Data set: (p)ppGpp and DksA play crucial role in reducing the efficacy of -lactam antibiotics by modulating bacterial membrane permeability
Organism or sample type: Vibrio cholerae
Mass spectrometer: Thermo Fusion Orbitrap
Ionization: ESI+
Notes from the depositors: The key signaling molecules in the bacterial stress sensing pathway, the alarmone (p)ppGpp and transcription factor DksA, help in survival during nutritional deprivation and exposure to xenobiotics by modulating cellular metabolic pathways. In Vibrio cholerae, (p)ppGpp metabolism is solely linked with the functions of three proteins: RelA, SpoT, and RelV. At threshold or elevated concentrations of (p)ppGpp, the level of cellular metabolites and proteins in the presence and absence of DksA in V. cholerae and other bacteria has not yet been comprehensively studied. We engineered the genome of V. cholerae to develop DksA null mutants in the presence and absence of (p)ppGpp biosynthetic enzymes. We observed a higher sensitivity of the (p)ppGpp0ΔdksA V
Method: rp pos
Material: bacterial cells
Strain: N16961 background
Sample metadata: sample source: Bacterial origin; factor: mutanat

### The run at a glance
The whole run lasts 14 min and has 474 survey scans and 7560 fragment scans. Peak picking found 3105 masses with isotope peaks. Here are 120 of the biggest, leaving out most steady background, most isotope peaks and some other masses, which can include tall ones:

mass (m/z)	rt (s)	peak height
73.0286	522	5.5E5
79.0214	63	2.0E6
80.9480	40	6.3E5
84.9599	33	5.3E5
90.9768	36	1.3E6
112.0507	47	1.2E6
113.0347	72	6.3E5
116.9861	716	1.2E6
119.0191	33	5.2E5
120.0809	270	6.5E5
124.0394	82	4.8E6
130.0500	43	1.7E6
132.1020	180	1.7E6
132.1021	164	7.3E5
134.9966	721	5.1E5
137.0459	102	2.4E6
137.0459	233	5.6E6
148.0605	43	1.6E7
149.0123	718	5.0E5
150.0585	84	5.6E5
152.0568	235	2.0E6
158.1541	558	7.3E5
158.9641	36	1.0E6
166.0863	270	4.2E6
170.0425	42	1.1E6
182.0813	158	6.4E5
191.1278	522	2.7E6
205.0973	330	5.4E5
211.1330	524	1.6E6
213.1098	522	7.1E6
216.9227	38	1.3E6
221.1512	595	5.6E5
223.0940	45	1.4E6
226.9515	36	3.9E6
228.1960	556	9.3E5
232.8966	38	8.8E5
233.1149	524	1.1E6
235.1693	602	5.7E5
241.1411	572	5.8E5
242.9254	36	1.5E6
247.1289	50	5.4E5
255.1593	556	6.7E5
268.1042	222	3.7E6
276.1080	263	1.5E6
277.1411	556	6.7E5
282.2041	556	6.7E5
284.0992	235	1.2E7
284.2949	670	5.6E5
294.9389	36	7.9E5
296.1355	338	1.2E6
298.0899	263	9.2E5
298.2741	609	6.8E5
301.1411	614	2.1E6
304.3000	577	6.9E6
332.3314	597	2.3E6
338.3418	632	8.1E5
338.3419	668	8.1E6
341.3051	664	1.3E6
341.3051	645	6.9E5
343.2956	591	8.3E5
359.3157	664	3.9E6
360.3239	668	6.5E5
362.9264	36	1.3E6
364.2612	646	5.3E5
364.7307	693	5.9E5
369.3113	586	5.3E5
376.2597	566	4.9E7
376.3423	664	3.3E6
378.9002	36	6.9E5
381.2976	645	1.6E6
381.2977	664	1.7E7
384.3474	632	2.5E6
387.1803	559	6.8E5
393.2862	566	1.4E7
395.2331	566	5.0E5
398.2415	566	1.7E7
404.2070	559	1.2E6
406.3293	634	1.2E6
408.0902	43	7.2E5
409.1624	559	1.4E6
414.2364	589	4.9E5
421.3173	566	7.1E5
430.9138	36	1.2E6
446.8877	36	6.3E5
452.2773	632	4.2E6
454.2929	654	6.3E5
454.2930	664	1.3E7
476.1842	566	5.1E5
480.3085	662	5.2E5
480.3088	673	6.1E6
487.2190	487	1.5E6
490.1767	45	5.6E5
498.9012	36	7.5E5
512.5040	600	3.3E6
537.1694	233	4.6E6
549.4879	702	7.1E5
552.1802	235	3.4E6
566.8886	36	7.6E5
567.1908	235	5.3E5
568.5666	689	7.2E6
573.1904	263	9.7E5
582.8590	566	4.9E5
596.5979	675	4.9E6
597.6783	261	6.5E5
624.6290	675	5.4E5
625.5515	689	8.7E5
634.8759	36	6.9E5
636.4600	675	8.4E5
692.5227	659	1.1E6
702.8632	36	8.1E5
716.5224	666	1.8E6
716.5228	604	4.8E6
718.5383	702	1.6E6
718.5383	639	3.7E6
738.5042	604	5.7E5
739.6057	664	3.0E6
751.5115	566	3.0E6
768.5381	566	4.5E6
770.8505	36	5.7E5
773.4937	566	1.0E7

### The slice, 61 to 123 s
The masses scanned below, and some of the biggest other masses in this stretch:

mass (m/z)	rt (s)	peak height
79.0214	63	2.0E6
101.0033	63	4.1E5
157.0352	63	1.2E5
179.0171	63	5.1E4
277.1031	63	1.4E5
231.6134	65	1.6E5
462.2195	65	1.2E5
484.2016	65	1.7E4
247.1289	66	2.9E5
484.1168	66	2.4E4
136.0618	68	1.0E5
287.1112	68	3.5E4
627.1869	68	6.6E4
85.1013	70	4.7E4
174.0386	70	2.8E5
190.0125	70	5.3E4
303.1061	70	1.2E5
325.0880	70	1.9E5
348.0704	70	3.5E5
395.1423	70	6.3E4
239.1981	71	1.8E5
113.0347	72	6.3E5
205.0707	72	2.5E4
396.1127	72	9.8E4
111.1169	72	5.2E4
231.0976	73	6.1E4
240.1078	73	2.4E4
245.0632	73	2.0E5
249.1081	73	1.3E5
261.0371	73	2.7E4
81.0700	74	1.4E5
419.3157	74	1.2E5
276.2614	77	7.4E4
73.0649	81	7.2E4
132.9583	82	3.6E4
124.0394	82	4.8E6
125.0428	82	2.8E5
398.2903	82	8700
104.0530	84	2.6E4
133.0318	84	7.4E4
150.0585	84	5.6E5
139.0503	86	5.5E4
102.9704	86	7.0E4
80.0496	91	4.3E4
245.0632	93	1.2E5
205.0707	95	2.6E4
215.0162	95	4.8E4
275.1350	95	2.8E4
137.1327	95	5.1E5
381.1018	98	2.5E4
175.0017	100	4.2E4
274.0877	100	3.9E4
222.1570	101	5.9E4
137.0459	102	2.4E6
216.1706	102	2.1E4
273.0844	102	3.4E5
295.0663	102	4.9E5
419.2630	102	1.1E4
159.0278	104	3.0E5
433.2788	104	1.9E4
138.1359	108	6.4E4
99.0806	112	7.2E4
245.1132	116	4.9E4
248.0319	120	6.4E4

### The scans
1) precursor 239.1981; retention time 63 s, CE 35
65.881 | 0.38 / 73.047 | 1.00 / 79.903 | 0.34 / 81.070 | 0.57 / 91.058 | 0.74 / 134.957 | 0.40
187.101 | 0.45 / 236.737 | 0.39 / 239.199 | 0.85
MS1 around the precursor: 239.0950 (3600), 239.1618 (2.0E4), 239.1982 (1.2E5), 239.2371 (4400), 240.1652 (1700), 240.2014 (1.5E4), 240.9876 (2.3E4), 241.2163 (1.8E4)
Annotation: Reads as siloxane background ion. This scan alone may not settle the call. Confidence 0.93.

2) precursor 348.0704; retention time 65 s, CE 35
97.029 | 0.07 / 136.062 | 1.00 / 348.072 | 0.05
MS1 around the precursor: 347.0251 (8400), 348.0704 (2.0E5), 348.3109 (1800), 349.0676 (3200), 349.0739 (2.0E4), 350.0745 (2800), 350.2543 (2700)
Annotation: Fragment formulas: 136.062 C5H6N5+, 97.029 C5H5O2+. Likely adenosine 5'-monophosphate, Nc1ncnc2c1ncn2C1OC(COP(=O)(O)O)C(O)C1O or a close isomer (C10H14N5O7P, [M+H]+). Confidence 0.79.
Candidates, with the chance of each:
  adenosine 5'-monophosphate, Nc1ncnc2c1ncn2C1OC(COP(=O)(O)O)C(O)C1O as [M+H]+: 44%
  2'-Adenylic acid, Nc1ncnc2c1ncn2C1OC(CO)C(O)C1OP(=O)(O)O as [M+H]+: 12%
  3'-AMP, Nc1ncnc2c1ncn2C1OC(CO)C(OP(=O)(O)O)C1O as [M+H]+: 5%
  Nc1ncnc2c1ncn2C1OC(CO)C(O[P+](O)(O)O)C1O as [M]+: 4%
  Alpha-adenosine monophosphate, Nc1ncnc2ncn(C3OC(COP(=O)(O)O)C(O)C3O)c12 as [M+H]+: 3%
  other: 32%

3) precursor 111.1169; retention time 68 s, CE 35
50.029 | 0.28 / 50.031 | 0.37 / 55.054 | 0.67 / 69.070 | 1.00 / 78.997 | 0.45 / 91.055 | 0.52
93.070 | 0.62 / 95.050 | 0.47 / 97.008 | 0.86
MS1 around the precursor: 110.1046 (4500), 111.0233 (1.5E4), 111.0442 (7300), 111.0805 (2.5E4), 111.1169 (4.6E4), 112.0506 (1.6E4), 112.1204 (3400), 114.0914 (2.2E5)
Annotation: Neutral losses: C3H6 to 69.070, C4H8 to 55.054. Assigned ions: 69.070 C5H9+, 55.054 C4H7+. Ion formula C8H15+; adduct and structure open. Much of the strong signal is not assigned to this ion. The spectrum may be mixed.

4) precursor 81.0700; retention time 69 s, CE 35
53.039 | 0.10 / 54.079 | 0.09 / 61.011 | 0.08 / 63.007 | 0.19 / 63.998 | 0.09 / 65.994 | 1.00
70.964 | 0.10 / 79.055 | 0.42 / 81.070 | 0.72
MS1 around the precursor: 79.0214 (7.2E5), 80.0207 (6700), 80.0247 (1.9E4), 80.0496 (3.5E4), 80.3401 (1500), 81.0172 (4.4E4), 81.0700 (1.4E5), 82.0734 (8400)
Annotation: Best ion formula, uncertain: C6H9+. This scan alone may not settle the call.

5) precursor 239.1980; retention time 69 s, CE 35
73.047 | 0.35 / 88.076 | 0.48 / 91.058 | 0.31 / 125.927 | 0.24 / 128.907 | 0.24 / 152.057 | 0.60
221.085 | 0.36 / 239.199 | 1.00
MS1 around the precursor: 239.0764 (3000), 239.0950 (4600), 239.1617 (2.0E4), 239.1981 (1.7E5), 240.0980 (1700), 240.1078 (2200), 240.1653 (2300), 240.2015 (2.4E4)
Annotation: Reads as siloxane background ion. Confidence 0.95.

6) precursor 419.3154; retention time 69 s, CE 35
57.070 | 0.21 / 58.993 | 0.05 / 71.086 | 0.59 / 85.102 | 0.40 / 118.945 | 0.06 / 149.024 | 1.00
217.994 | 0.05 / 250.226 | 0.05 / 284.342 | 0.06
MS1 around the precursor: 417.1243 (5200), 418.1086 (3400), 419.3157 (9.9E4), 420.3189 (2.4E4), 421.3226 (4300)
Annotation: Small ions: 85.102 C6H13+, 71.086 C5H11+, 57.070 C4H9+. Formula candidates: C26H43O4+ 0.88. Top candidate: [M+H]+ of C26H42O4. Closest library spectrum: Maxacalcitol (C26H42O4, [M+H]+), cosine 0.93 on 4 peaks; too weak to name it.

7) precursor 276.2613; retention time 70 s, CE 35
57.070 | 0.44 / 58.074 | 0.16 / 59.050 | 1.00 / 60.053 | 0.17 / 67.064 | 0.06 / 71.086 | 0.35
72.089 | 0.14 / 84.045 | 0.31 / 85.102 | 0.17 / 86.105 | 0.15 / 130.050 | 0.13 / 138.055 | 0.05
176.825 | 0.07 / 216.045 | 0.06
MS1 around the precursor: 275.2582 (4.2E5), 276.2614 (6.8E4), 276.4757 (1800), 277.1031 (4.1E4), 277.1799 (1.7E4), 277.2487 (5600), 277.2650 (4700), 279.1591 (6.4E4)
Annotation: C16H35O3+; most likely C16H34O3 as [M+H]+. No structure assigned. What was isolated is the M+1 isotope of that ion. Confidence 0.92.

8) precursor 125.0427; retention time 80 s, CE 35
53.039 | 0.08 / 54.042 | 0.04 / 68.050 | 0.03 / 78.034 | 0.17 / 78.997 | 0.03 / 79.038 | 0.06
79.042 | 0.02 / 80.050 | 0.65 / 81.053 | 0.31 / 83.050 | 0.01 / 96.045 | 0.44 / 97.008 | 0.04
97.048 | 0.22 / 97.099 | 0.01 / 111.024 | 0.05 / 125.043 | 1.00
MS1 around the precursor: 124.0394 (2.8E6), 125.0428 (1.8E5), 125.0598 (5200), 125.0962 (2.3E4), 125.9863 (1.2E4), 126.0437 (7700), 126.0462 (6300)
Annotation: [M+H]+ of C6H5NO2, probably nicotinic acid, O=C(O)c1cccnc1. What was isolated is the M+1 isotope of that ion. Confidence 0.70.

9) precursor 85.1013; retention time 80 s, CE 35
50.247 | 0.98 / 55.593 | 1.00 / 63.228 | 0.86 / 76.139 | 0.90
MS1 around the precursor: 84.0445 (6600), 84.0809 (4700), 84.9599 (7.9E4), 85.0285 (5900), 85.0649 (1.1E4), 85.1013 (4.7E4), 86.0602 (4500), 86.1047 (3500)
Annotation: Best ion formula, uncertain: C6H13+. This scan alone may not settle the call. Much of the strong signal is not assigned to this ion. The spectrum may be mixed.

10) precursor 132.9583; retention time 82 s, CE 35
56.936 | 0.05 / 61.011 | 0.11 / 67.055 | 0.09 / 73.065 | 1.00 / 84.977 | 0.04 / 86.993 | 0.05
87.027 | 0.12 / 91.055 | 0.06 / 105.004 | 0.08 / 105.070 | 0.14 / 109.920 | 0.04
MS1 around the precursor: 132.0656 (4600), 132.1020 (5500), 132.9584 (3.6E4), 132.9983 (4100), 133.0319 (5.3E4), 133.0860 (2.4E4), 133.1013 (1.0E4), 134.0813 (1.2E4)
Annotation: No confident match or formula. The spectrum may be mixed.

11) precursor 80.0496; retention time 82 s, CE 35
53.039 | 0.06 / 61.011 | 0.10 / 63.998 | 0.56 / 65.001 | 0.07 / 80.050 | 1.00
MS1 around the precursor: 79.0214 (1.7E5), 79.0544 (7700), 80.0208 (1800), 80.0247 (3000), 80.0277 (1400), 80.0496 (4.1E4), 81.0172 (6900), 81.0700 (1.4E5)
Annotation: Neutral losses: HCN to 53.039. Best ion formula, uncertain: C5H6N+. May be an in-source fragment.

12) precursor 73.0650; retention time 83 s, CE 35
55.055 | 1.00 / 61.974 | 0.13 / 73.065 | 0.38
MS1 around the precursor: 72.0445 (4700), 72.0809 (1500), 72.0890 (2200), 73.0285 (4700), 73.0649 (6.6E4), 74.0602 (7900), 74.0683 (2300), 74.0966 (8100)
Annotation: Neutral losses: H2O to 55.055. Ion formula C4H9O+; adduct and structure open. Confidence 1.00.
Candidates for C4H8O [M+H]+, with the chance of each:
  2-methylpropanal, CC(C)C=O: 14%
  Butanone, CCC(C)=O: 8%
  Butanal, CCCC=O: 3%
  other: 75%

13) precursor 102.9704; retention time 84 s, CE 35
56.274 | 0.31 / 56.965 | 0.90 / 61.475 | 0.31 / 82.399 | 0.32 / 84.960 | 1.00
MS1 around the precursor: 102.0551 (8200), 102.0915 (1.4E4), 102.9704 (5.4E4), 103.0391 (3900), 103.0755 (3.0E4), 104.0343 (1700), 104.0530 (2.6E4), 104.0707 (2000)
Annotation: Reads as inorganic or metal-containing ion. Confidence 0.80.

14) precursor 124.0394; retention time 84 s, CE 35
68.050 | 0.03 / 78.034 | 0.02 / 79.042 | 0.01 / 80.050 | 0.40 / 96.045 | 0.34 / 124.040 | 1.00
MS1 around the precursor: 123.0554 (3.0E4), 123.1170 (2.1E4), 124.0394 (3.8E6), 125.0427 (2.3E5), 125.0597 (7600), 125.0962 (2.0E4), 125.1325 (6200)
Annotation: Neutral losses: CO to 96.045, CO2 to 80.050. [M+H]+ of C6H5NO2, probably nicotinic acid, O=C(O)c1cccnc1. Confidence 0.75.
Candidates for C6H5NO2 [M+H]+, with the chance of each:
  nicotinic acid, O=C(O)c1cccnc1: 75%
  Isonicotinic acid, O=C(O)c1ccncc1: 7%
  1,4-dihydrofuro[3,4-b]pyrrol-6-one, O=C1OCc2cc[nH]c21: 3%
  other: 15%

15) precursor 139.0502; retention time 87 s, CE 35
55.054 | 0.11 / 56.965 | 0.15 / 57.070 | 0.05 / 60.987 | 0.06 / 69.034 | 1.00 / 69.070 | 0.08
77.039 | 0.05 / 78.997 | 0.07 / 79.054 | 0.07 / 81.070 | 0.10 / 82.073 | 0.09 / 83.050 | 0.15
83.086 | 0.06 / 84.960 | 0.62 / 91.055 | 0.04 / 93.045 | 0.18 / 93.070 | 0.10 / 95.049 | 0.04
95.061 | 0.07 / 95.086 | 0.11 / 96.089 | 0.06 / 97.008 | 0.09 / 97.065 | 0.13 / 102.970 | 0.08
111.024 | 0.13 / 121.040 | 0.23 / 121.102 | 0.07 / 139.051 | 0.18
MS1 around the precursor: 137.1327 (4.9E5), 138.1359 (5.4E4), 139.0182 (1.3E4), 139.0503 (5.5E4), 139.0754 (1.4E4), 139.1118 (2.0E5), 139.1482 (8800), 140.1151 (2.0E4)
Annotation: C6H7N2O2+; most likely C6H6N2O2 as [M+H]+. No structure assigned. Confidence 0.96.
Candidates for C6H6N2O2 [M+H]+, with the chance of each:
  Urocanic acid, O=C(O)C=Cc1cnc[nH]1: 44%
  2-(1H-pyrimidin-6-ylidene)acetic acid, O=C(O)C=C1C=CN=CN1: 10%
  2-cyanoethyl-isoxazolin-5-one, N#CCCC1=NOC(=O)C1: 3%
  1H-1,4-diazepine-7-carboxylic acid, O=C(O)C1=CC=NC=CN1: 3%
  3-imino-4H-pyridine-2-carboxylic acid, N=C1CC=CN=C1C(=O)O: 3%
  other: 37%

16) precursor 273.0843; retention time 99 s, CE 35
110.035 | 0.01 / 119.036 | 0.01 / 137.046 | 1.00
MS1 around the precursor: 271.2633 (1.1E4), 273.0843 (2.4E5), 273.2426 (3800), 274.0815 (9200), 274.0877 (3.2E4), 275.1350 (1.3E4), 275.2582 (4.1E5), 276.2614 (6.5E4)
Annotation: Ion formula C10H9N8O2+; adduct and structure open. Confidence 0.98.

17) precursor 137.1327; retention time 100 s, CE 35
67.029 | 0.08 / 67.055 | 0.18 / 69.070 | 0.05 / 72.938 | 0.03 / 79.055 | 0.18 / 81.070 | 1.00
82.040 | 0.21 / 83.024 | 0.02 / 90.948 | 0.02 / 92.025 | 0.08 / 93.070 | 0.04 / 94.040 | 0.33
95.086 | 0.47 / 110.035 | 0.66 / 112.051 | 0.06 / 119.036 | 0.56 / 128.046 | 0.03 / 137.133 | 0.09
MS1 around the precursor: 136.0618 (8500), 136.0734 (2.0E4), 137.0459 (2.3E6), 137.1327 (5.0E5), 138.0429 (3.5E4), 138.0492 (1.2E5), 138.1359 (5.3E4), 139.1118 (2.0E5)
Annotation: Assigned product ions: 95.086 C7H11+, 81.070 C6H9+, 79.055 C6H7+. Ion formula C10H17+; adduct and structure open. Confidence 0.97.

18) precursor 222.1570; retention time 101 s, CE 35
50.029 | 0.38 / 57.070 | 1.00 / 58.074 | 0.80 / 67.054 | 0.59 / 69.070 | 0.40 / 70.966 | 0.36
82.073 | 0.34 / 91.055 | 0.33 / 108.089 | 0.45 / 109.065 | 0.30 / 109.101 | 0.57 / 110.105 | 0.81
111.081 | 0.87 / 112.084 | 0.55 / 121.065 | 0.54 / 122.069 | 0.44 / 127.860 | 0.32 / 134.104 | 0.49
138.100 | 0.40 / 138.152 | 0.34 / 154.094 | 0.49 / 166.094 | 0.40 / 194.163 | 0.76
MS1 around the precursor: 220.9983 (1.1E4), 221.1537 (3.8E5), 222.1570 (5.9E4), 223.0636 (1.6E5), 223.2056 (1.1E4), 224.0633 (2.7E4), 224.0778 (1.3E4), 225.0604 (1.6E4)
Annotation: Neutral losses: CO to 194.163, C4H8 to 166.094, C5H8 to 154.094. Ion formula C14H21O2+; adduct and structure open. What was isolated is the M+1 isotope of that ion.

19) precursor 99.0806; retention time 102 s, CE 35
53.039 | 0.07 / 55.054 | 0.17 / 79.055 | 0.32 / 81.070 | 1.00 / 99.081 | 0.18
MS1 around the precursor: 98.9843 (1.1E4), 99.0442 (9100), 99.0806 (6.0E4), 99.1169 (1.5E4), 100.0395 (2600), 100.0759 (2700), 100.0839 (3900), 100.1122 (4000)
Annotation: Neutral losses: H2O to 81.070. Assigned ions: 81.070 C6H9+, 55.054 C4H7+. C6H11O+; most likely C6H10O as [M+H]+. No structure assigned. Confidence 0.78.
Candidates for C6H10O [M+H]+, with the chance of each:
  Cyclohexanone, O=C1CCCCC1: 22%
  3-methylcyclopentanone, CC1CCC(=O)C1: 8%
  4-hexen-3-one, CC=CC(=O)CC: 7%
  other: 63%

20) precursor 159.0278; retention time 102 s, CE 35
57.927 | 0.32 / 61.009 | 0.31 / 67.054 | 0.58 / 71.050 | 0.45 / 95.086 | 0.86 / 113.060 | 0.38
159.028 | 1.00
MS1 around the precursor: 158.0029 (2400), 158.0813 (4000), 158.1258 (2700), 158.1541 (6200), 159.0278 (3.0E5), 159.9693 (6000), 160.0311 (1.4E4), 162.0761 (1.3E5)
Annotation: Ion formula C5H4N4NaO+; adduct and structure open. Another ion of the same compound would help confirm this. Much of the strong signal is not assigned to this ion.

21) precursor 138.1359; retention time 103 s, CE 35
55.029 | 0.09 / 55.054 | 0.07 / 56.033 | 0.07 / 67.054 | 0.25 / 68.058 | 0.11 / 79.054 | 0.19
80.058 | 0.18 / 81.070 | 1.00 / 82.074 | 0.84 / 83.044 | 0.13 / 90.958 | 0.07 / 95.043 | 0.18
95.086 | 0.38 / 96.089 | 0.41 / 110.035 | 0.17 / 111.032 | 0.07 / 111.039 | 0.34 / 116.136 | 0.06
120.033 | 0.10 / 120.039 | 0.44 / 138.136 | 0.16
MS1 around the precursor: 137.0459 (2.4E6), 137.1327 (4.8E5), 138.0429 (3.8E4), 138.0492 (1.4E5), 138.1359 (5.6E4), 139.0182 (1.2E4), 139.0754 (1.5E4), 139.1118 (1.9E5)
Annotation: Neutral losses: C3H6 to 96.089, C4H8 to 82.074. Ion formula C10H17+; adduct and structure open. What was isolated is the M+1 isotope of that ion. The spectrum may be mixed.

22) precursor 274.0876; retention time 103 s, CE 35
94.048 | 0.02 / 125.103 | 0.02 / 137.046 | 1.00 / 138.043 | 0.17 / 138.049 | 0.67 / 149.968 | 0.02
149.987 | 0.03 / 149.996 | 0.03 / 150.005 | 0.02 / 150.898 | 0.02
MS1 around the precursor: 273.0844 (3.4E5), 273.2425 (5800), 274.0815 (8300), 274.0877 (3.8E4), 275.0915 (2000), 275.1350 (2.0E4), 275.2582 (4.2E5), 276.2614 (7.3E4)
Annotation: Ion formula C10H9N8O2+; adduct and structure open. What was isolated is the M+1 isotope of that ion. Confidence 0.96.

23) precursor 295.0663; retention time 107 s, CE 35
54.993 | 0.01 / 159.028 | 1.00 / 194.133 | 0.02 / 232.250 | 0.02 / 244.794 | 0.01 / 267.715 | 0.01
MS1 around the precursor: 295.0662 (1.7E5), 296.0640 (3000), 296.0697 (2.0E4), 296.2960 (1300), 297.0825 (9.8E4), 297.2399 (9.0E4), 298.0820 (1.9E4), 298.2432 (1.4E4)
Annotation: Elutes with scan 20, and together they fit one molecule, C5H4N4O, as [M+Na]+ there and [2M+Na]+ here. [2M+Na]+ of C5H4N4O, probably Hypoxanthine, Oc1ncnc2nc[nH]c12. Another ion of the same compound would help confirm this. Confidence 0.76.

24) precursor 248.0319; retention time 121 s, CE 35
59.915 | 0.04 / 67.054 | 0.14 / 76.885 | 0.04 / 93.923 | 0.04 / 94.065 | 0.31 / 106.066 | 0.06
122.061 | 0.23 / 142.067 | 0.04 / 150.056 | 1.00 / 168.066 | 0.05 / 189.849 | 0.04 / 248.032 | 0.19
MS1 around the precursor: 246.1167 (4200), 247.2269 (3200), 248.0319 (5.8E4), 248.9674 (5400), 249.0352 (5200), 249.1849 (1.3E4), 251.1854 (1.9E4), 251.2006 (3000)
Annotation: Putatively Pyridoxal 5'-phosphate (C8H10NO6P, [M+H]+): Cc1ncc(COP(=O)(O)O)c(C=O)c1O

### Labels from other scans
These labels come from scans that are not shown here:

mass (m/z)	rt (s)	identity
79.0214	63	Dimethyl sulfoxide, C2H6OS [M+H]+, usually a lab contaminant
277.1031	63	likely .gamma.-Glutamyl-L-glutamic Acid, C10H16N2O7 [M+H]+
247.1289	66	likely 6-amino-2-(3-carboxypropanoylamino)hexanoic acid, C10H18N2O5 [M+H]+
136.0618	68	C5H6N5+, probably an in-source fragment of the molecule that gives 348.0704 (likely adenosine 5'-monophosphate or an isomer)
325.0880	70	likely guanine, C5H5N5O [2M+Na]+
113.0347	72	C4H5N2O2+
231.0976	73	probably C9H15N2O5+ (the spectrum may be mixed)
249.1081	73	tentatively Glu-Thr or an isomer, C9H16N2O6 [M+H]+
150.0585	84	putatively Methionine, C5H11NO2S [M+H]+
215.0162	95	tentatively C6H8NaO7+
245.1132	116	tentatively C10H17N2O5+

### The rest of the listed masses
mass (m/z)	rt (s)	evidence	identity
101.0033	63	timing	probably [M+Na]+ of the molecule that gives 79.0214 (Dimethyl sulfoxide), usually a lab contaminant
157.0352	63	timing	probably [2M+H]+ of the molecule that gives 79.0214 (Dimethyl sulfoxide), usually a lab contaminant
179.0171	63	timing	probably [2M+Na]+ of the molecule that gives 79.0214 (Dimethyl sulfoxide), usually a lab contaminant
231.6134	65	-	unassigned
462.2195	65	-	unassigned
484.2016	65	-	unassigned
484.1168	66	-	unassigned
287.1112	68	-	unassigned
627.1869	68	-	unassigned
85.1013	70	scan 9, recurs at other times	tentatively C6H13+ (the spectrum may be mixed) (perhaps background, or a peak's tail)
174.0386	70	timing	probably [M+Na]+ of the molecule that gives 325.0880 (likely guanine)
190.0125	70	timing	probably [M+K]+ of the molecule that gives 325.0880 (likely guanine)
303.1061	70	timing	probably [2M+H]+ of the molecule that gives 325.0880 (likely guanine)
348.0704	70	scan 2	likely adenosine 5'-monophosphate or an isomer, C10H14N5O7P [M+H]+
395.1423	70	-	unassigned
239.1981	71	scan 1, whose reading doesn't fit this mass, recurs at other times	unassigned (perhaps background, or a peak's tail)
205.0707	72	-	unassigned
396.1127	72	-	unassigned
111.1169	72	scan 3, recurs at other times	probably C8H15+ (the spectrum may be mixed) (perhaps background, or a peak's tail)
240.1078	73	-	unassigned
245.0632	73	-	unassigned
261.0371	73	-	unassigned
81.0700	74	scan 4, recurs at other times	tentatively C6H9+ (perhaps background, or a peak's tail)
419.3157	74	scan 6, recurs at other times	unassigned (perhaps background, or a peak's tail)
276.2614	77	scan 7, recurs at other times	perhaps an isotope peak of C16H35O3+ (perhaps background, or a peak's tail)
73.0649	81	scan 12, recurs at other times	C4H9O+ (perhaps background, or a peak's tail)
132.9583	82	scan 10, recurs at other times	unassigned (perhaps background, or a peak's tail)
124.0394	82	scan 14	likely nicotinic acid, C6H5NO2 [M+H]+
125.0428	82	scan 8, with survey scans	probably an isotope peak of 124.0394
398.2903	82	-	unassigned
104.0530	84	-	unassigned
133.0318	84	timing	probably [M+H-NH3]+ of the molecule that gives 150.0585 (putatively Methionine)
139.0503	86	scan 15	probably C6H6N2O2 [M+H]+
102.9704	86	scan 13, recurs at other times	probably an inorganic or metal-containing ion (perhaps background, or a peak's tail)
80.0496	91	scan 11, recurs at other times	tentatively C5H6N+ (perhaps background, or a peak's tail)
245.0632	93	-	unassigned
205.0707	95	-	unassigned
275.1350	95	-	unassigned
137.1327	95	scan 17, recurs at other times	C10H17+ (perhaps background, or a peak's tail)
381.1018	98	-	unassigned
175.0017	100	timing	probably [M+K]+ of the molecule that gives 295.0663 (likely Hypoxanthine)
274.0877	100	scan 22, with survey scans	probably an isotope peak of 273.0844
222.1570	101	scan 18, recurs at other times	perhaps an isotope peak of C14H21O2+ (perhaps background, or a peak's tail)
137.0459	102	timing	probably [M+H]+ of the molecule that gives 295.0663 (likely Hypoxanthine)
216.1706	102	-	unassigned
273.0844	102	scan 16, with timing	probably [2M+H]+ of the molecule that gives 295.0663 (likely Hypoxanthine)
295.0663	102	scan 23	likely Hypoxanthine, C5H4N4O [2M+Na]+
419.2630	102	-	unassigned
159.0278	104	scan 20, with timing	probably [M+Na]+ of the molecule that gives 295.0663 (likely Hypoxanthine)
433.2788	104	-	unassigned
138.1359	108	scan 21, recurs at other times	perhaps an isotope peak of C10H17+ (perhaps background, or a peak's tail)
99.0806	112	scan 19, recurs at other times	probably C6H10O [M+H]+ (perhaps background, or a peak's tail)
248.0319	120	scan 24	putatively Pyridoxal 5'-phosphate, C8H10NO6P [M+H]+

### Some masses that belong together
- At 63 s, 4 masses probably come from one molecule, Dimethyl sulfoxide (C2H6OS), usually a lab contaminant: 79.0214 [M+H]+, 101.0033 [M+Na]+, 157.0352 [2M+H]+ and 179.0171 [2M+Na]+.
- At 70 s, 2 masses probably come from one molecule, likely adenosine 5'-monophosphate or an isomer (C10H14N5O7P): 348.0704 [M+H]+ and 136.0618 fragment.
- At 70 s, 4 masses probably come from one molecule, likely guanine (C5H5N5O): 325.0880 [2M+Na]+, 174.0386 [M+Na]+, 190.0125 [M+K]+ and 303.1061 [2M+H]+.
- At 84 s, 2 masses probably come from one molecule, putatively Methionine (C5H11NO2S): 150.0585 [M+H]+ and 133.0318 [M+H-NH3]+.
- At 102 s, 5 masses probably come from one molecule, likely Hypoxanthine (C5H4N4O): 295.0663 [2M+Na]+, 137.0459 [M+H]+, 159.0278 [M+Na]+, 175.0017 [M+K]+ and 273.0844 [2M+H]+.